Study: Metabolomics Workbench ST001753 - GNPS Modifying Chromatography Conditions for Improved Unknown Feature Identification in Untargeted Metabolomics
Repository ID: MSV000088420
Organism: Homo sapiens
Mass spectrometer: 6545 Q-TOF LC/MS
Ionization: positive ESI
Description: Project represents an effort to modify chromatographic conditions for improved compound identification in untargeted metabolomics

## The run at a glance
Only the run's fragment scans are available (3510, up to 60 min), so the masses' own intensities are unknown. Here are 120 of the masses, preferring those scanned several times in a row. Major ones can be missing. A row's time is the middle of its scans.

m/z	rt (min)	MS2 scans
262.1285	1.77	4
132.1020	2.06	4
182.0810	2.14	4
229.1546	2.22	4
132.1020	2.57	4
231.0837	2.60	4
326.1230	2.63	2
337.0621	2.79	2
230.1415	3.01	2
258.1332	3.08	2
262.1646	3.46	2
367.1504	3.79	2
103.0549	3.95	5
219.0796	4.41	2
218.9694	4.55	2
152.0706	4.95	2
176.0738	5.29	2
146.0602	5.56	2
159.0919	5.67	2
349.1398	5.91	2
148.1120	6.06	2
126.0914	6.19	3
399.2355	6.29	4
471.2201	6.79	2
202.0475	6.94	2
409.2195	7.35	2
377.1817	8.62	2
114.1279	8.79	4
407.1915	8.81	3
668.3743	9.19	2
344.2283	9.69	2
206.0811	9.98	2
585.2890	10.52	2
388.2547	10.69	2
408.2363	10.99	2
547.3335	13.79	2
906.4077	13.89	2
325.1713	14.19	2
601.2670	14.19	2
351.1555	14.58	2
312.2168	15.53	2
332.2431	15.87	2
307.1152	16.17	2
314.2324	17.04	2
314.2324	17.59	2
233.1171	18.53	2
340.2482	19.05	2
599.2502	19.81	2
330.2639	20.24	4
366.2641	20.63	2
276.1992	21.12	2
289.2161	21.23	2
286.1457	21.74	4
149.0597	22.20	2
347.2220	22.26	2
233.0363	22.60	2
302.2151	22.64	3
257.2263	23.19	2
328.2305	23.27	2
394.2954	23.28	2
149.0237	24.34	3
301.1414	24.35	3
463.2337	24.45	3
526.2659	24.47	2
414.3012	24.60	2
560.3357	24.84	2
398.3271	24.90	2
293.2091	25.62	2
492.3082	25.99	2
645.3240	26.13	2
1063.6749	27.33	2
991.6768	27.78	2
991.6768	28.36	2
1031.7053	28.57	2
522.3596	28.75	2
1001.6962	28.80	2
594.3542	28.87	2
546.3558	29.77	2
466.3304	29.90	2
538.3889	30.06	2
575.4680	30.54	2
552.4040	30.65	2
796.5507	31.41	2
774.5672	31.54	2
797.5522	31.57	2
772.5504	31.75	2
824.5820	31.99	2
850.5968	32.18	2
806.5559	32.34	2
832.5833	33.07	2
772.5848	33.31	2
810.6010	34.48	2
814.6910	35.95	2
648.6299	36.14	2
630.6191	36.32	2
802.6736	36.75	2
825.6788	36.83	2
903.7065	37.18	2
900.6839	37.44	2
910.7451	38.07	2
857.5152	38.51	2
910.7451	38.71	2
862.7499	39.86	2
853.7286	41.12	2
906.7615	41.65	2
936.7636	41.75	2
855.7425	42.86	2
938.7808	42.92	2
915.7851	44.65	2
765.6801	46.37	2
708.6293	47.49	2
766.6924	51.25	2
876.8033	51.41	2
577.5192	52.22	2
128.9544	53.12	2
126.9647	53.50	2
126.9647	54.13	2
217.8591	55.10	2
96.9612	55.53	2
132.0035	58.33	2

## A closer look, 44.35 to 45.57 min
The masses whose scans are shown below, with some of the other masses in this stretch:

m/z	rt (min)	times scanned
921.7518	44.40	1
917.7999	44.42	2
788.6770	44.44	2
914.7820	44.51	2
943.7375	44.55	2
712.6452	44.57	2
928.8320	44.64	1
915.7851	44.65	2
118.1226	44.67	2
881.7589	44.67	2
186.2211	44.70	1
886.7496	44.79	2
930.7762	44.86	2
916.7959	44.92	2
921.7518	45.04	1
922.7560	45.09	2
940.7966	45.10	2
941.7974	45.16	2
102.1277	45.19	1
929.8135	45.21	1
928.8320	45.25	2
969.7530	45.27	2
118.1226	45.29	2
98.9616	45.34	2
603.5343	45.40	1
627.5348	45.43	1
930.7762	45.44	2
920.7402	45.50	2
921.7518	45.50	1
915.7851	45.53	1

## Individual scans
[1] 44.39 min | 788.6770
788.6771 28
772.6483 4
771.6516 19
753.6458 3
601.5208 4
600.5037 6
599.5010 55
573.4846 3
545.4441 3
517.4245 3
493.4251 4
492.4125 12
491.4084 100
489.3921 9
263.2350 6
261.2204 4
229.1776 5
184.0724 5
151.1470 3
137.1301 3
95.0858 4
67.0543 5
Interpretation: [M+NH4]+ of TG 46:4, C49H86O6 (rule-based lipid annotation).
Peak formulas, by exact mass: 788.6771 precursor | 771.6516 C49H87O6+ (NH3 lost) | 601.5208 C39H69O4+ | 599.5010 C39H67O4+ | 491.4084 C31H55O4+ | 489.3921 C31H53O4+ | 263.2350 C18H31O+ | 67.0543 C5H7+

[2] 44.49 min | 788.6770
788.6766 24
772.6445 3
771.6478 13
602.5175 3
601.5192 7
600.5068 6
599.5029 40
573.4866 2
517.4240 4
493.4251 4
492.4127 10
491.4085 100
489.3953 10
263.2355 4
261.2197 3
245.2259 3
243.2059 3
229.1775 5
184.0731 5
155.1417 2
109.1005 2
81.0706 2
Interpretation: Level 3: TG 46:4 | C49H86O6 | [M+NH4]+.
Peak formulas, by exact mass: 788.6766 precursor | 771.6478 C49H87O6+ (NH3 lost) | 601.5192 C39H69O4+ | 599.5029 C39H67O4+ | 517.4240 C33H57O4+ | 491.4085 C31H55O4+ | 489.3953 C31H53O4+

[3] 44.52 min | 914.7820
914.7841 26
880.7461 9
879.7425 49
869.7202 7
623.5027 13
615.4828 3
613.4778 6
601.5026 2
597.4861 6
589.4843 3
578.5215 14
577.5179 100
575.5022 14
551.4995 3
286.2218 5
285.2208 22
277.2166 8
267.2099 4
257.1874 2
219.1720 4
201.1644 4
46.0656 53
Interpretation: Best ion formula, uncertain: C57H104NO7+. Confidence 0.65.
Peak formulas, by exact mass: 914.7841 precursor | 879.7425 C57H99O6+ (H2O + NH3 lost) | 869.7202 C55H97O7+ (C2H7N lost) | 613.4778 C39H65O5+ | 597.4861 C39H65O4+ | 577.5179 C37H69O4+ | 575.5022 C37H67O4+ | 285.2208 C20H29O+ | 277.2166 C18H29O2+ | 267.2099 C20H27+ | 201.1644 C15H21+

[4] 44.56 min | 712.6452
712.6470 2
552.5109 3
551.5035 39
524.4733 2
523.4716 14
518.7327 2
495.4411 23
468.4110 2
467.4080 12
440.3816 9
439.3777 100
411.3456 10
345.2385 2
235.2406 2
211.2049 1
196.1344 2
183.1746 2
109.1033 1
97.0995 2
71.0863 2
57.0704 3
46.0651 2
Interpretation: Lipid: TG 40:0 (C43H82O6, [M+NH4]+). Sum composition; the individual chains are not resolved.
Peak formulas, by exact mass: 712.6470 precursor | 551.5035 C35H67O4+ | 523.4716 C33H63O4+ | 495.4411 C31H59O4+ | 467.4080 C29H55O4+ | 439.3777 C27H51O4+ | 411.3456 C25H47O4+

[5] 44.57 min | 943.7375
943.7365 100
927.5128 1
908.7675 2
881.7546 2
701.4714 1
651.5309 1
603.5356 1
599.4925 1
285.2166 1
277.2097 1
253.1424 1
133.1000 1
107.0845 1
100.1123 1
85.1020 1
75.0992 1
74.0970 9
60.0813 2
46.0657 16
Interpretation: Fragments with one fitting formula: 74.0970 C4H12N+, 60.0813 C3H10N+, 46.0657 C2H8N+.

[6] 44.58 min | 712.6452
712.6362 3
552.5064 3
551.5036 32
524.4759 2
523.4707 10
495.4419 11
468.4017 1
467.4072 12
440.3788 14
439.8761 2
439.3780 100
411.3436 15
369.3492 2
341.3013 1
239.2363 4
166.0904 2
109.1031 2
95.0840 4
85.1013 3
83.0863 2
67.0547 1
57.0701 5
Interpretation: Lipid: TG 40:0 (C43H82O6, [M+NH4]+). Only the total of carbons and double bonds is known.
Peak formulas, by exact mass: 712.6362 precursor | 551.5036 C35H67O4+ | 523.4707 C33H63O4+ | 495.4419 C31H59O4+ | 467.4072 C29H55O4+ | 439.3780 C27H51O4+ | 411.3436 C25H47O4+ | 239.2363 C16H31O+ | 57.0701 C4H9+

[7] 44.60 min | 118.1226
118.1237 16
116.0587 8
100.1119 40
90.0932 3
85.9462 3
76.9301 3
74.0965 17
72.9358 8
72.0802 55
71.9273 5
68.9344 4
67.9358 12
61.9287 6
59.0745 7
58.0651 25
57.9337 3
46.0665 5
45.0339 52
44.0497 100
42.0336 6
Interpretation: N,N-Diethylethanolamine, C6H15NO, [M+H]+, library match (level 2). SMILES CCN(CC)CCO.
Peak formulas, by exact mass: 118.1237 precursor | 100.1119 C6H14N+ (H2O lost) | 74.0965 C4H12N+ (C2H4O lost) | 72.0802 C4H10N+ (C2H6O lost) | 58.0651 C3H8N+ (C3H8O lost) | 45.0339 C2H5O+ (C4H11N lost) | 44.0497 C2H6N+ (C4H10O lost)

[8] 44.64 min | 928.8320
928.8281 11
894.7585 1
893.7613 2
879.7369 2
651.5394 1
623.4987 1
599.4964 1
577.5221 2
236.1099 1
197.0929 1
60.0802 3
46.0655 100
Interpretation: Best ion formula, uncertain: C59H110NO6+. Confidence 0.73. Class: Glycerolipids.

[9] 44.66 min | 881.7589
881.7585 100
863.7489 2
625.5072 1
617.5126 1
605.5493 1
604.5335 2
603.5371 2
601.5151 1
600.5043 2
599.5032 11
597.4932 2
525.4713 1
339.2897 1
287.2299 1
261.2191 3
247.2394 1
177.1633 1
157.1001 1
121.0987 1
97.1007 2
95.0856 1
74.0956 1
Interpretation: Best ion formula, uncertain: C57H101O6+.
Peak formulas, by exact mass: 881.7585 precursor | 863.7489 C57H99O5+ (H2O lost) | 617.5126 C39H69O5+ | 605.5493 C39H73O4+ | 603.5371 C39H71O4+ | 601.5151 C39H69O4+ | 599.5032 C39H67O4+ | 339.2897 C21H39O3+ | 261.2191 C18H29O+ | 177.1633 C13H21+ | 157.1001 C12H13+ | 97.1007 C7H13+ | 95.0856 C7H11+

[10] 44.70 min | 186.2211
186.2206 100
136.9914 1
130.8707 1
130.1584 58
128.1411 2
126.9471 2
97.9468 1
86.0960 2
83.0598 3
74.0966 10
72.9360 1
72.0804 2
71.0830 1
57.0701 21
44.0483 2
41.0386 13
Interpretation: Composition C12H28N+; not identified further. Confidence 1.00. Class: Organonitrogen compounds.
Peak formulas, by exact mass: 186.2206 precursor | 130.1584 C8H20N+ (C4H8 lost) | 74.0966 C4H12N+ | 57.0701 C4H9+ | 41.0386 C3H5+

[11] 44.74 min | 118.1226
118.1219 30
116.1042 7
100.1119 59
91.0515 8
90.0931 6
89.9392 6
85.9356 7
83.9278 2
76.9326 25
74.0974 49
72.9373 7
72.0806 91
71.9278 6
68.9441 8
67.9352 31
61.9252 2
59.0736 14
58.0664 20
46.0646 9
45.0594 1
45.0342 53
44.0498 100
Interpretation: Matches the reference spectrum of N,N-Diethylethanolamine. Formula C6H15NO, ion [M+H]+, structure CCN(CC)CCO. Regioisomers cannot be ruled out by MS2.
Peak formulas, by exact mass: 118.1219 precursor | 100.1119 C6H14N+ (H2O lost) | 72.0806 C4H10N+ (C2H6O lost) | 46.0646 C2H8N+ (C4H8O lost) | 45.0342 C2H5O+ (C4H11N lost) | 44.0498 C2H6N+ (C4H10O lost)

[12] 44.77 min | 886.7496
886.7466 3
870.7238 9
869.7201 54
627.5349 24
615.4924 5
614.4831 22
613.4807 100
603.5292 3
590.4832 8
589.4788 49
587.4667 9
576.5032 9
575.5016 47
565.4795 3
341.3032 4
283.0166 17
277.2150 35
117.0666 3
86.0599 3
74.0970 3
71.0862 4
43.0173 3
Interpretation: Best ion formula, uncertain: C55H100NO7+.
Peak formulas, by exact mass: 886.7466 precursor | 869.7201 C55H97O7+ (NH3 lost) | 627.5349 C41H71O4+ | 613.4807 C39H65O5+ | 589.4788 C37H65O5+ | 587.4667 C37H63O5+ | 575.5016 C37H67O4+ | 277.2150 C18H29O2+

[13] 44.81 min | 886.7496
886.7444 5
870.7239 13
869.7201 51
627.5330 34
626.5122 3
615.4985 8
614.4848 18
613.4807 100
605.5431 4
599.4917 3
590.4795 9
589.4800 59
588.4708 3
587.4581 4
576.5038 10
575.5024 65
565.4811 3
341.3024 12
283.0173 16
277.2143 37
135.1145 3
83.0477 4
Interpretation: Best ion formula, uncertain: C55H100NO7+.
Peak formulas, by exact mass: 886.7444 precursor | 869.7201 C55H97O7+ (NH3 lost) | 627.5330 C41H71O4+ | 615.4985 C39H67O5+ | 613.4807 C39H65O5+ | 590.4795 C36H64NO5+ | 589.4800 C37H65O5+ | 575.5024 C37H67O4+ | 341.3024 C21H41O3+ | 277.2143 C18H29O2+

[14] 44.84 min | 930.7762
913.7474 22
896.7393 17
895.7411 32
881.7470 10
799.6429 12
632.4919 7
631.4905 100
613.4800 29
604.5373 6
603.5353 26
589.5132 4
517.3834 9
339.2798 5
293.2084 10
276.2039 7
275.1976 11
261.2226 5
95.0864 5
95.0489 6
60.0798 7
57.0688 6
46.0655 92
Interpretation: Composition C57H104NO8+; not identified further. Confidence 0.99.
Peak formulas, by exact mass: 913.7474 C57H101O8+ (NH3 lost) | 896.7393 C57H100O7+• | 895.7411 C57H99O7+ (H2O + NH3 lost) | 799.6429 C50H87O7+ | 631.4905 C39H67O6+ | 613.4800 C39H65O5+ | 603.5353 C39H71O4+ | 95.0489 C6H7O+ | 57.0688 C4H9+

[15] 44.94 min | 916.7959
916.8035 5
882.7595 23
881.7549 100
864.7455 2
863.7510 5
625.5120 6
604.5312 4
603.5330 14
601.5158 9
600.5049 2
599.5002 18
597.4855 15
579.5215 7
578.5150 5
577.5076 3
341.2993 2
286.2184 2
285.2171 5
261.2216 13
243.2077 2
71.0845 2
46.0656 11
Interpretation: Composition C57H106NO7+; not identified further. Confidence 0.94. Class: Glycerolipids.
Peak formulas, by exact mass: 916.8035 precursor | 881.7549 C57H101O6+ (H2O + NH3 lost) | 863.7510 C57H99O5+ (2 H2O + NH3 lost) | 603.5330 C39H71O4+ | 601.5158 C39H69O4+ | 599.5002 C39H67O4+ | 578.5150 C36H68NO4+ | 261.2216 C18H29O+

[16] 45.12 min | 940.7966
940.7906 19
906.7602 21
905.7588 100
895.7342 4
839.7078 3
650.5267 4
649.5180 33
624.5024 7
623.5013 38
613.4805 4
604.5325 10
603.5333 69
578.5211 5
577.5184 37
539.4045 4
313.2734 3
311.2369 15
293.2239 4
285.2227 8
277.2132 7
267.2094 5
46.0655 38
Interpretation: Best ion formula, uncertain: C59H106NO7+. Confidence 0.59.
Peak formulas, by exact mass: 940.7906 precursor | 905.7588 C59H101O6+ (H2O + NH3 lost) | 623.5013 C41H67O4+ | 613.4805 C39H65O5+ | 604.5325 C38H70NO4+ | 603.5333 C39H71O4+ | 577.5184 C37H69O4+ | 311.2369 C22H31O+ | 293.2239 C22H29+ | 267.2094 C20H27+

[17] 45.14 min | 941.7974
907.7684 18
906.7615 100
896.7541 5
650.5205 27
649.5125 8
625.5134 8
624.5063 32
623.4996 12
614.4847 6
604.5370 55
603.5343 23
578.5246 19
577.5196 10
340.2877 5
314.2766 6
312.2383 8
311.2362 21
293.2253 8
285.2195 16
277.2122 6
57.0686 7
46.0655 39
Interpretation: Precursor loses H2O + NH3 to 906.7615. Fragments with one fitting formula: 46.0655 C2H8N+.

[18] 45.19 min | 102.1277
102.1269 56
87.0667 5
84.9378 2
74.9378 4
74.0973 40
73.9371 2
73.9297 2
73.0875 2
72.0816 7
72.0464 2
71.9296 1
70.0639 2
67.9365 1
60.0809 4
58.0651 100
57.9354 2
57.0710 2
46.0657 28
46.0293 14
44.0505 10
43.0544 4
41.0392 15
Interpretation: [M+H]+ of C6H15N, probably Triethylamine, CCN(CC)CC. Confidence 0.79.
Peak formulas, by exact mass: 102.1269 precursor | 74.0973 C4H12N+ (C2H4 lost) | 72.0816 C4H10N+ (C2H6 lost) | 58.0651 C3H8N+ (C3H8 lost) | 46.0657 C2H8N+ (C4H8 lost) | 41.0392 C3H5+
Structure candidates for C6H15N [M+H]+, most likely first: Triethylamine, CCN(CC)CC (0.79) | something else (0.21)

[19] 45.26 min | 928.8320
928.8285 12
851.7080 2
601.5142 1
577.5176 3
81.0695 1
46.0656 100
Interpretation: Best ion formula, uncertain: C59H110NO6+. Confidence 0.84.

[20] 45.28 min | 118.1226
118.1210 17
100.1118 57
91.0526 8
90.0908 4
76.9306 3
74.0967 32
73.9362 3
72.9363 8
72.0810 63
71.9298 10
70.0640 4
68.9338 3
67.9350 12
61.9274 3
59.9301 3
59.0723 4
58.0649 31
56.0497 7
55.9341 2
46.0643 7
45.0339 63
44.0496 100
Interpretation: Level 2: N,N-Diethylethanolamine | C6H15NO | [M+H]+ | CCN(CC)CCO Stereochemistry is not determined.
Peak formulas, by exact mass: 118.1210 precursor | 100.1118 C6H14N+ (H2O lost) | 74.0967 C4H12N+ (C2H4O lost) | 72.0810 C4H10N+ (C2H6O lost) | 70.0640 C4H8N+ | 58.0649 C3H8N+ (C3H8O lost) | 56.0497 C3H6N+ | 46.0643 C2H8N+ (C4H8O lost) | 45.0339 C2H5O+ (C4H11N lost) | 44.0496 C2H6N+ (C4H10O lost)

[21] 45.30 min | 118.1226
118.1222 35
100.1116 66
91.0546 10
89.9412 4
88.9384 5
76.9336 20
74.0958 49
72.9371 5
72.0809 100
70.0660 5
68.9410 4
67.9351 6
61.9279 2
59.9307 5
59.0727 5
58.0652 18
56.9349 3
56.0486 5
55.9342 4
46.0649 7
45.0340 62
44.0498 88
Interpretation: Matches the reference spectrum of N,N-Diethylethanolamine. Formula C6H15NO, ion [M+H]+, structure CCN(CC)CCO. No standard was run, so an isomer is possible.
Peak formulas, by exact mass: 118.1222 precursor | 100.1116 C6H14N+ (H2O lost) | 74.0958 C4H12N+ (C2H4O lost) | 72.0809 C4H10N+ (C2H6O lost) | 70.0660 C4H8N+ | 58.0652 C3H8N+ (C3H8O lost) | 56.0486 C3H6N+ | 46.0649 C2H8N+ (C4H8O lost) | 45.0340 C2H5O+ (C4H11N lost) | 44.0498 C2H6N+ (C4H10O lost)

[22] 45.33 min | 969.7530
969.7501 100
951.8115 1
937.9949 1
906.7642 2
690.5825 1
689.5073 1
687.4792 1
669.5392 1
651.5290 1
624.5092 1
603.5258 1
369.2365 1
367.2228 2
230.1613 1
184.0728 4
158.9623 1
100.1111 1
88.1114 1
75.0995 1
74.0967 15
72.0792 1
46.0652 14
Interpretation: Fragments with one fitting formula: 100.1111 C6H14N+, 88.1114 C5H14N+, 74.0967 C4H12N+, 46.0652 C2H8N+.

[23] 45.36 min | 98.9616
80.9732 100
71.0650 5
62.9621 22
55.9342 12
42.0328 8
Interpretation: Reads as inorganic or metal-containing ion. Confidence 0.80.

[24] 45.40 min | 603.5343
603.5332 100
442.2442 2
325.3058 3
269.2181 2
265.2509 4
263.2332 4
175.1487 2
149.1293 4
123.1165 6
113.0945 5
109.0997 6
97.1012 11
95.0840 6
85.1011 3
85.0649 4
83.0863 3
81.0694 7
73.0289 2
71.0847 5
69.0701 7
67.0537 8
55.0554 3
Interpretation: Best ion formula, uncertain: C39H71O4+. Confidence 0.88.
Peak formulas, by exact mass: 603.5332 precursor | 265.2509 C18H33O+ | 175.1487 C13H19+ | 123.1165 C9H15+ | 97.1012 C7H13+ | 85.1011 C6H13+ | 85.0649 C5H9O+ | 83.0863 C6H11+ | 81.0694 C6H9+ | 73.0289 C3H5O2+ | 71.0847 C5H11+ | 69.0701 C5H9+ | 67.0537 C5H7+

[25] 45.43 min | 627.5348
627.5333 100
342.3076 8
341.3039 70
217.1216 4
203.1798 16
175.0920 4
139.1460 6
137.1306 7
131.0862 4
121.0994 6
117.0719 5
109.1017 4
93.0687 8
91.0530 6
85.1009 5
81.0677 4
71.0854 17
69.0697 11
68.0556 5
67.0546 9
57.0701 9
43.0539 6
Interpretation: Best ion formula, uncertain: C41H71O4+.
Peak formulas, by exact mass: 627.5333 precursor | 341.3039 C21H41O3+ | 217.1216 C14H17O2+ | 203.1798 C15H23+ | 131.0862 C10H11+ | 109.1017 C8H13+ | 93.0687 C7H9+ | 91.0530 C7H7+ | 85.1009 C6H13+ | 71.0854 C5H11+ | 69.0697 C5H9+ | 67.0546 C5H7+ | 57.0701 C4H9+ | 43.0539 C3H7+

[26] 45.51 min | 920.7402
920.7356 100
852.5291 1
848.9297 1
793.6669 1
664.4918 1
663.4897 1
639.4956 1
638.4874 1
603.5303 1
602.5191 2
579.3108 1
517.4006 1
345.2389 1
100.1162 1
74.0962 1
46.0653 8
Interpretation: Fragments with one fitting formula: 74.0962 C4H12N+, 46.0653 C2H8N+.

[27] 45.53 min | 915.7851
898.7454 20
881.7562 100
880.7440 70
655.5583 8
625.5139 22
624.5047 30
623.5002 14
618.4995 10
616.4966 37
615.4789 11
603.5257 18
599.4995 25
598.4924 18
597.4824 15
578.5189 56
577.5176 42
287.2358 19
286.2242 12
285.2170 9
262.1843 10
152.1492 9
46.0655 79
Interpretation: Precursor loses H2O + NH3 to 880.7440. Fragments with one fitting formula: 46.0655 C2H8N+.

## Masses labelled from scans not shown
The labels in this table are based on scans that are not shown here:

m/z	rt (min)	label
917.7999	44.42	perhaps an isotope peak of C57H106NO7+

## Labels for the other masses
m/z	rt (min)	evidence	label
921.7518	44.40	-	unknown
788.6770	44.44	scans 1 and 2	TG 46:4, C49H86O6 [M+NH4]+
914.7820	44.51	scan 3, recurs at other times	tentatively C57H104NO7+ (perhaps background, or a peak's tail)
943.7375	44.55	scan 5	unknown
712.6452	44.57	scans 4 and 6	TG 40:0, C43H82O6 [M+NH4]+
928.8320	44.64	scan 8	tentatively C59H110NO6+
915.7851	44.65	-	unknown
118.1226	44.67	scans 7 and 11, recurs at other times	putatively N,N-Diethylethanolamine, C6H15NO [M+H]+, usually a lab contaminant (perhaps background, or a peak's tail)
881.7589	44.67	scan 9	tentatively C57H101O6+
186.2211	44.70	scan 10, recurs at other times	C12H28N+ (perhaps background, or a peak's tail)
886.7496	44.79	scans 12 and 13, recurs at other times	tentatively C55H100NO7+ (perhaps background, or a peak's tail)
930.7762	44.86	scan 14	C57H104NO8+
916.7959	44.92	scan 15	C57H106NO7+
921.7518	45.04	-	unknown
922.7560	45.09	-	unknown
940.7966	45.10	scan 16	tentatively C59H106NO7+
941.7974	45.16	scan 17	unknown
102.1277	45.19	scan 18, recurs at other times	likely Triethylamine, C6H15N [M+H]+, usually a lab contaminant (perhaps background, or a peak's tail)
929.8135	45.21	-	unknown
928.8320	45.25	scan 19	tentatively C59H110NO6+
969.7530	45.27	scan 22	unknown
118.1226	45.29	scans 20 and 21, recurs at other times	putatively N,N-Diethylethanolamine, C6H15NO [M+H]+, usually a lab contaminant (perhaps background, or a peak's tail)
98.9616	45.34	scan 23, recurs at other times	probably an inorganic or metal-containing ion (perhaps background, or a peak's tail)
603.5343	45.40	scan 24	tentatively C39H71O4+
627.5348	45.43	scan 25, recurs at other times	tentatively C41H71O4+ (perhaps background, or a peak's tail)
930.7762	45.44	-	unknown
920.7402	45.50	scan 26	unknown
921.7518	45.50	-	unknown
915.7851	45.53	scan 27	unknown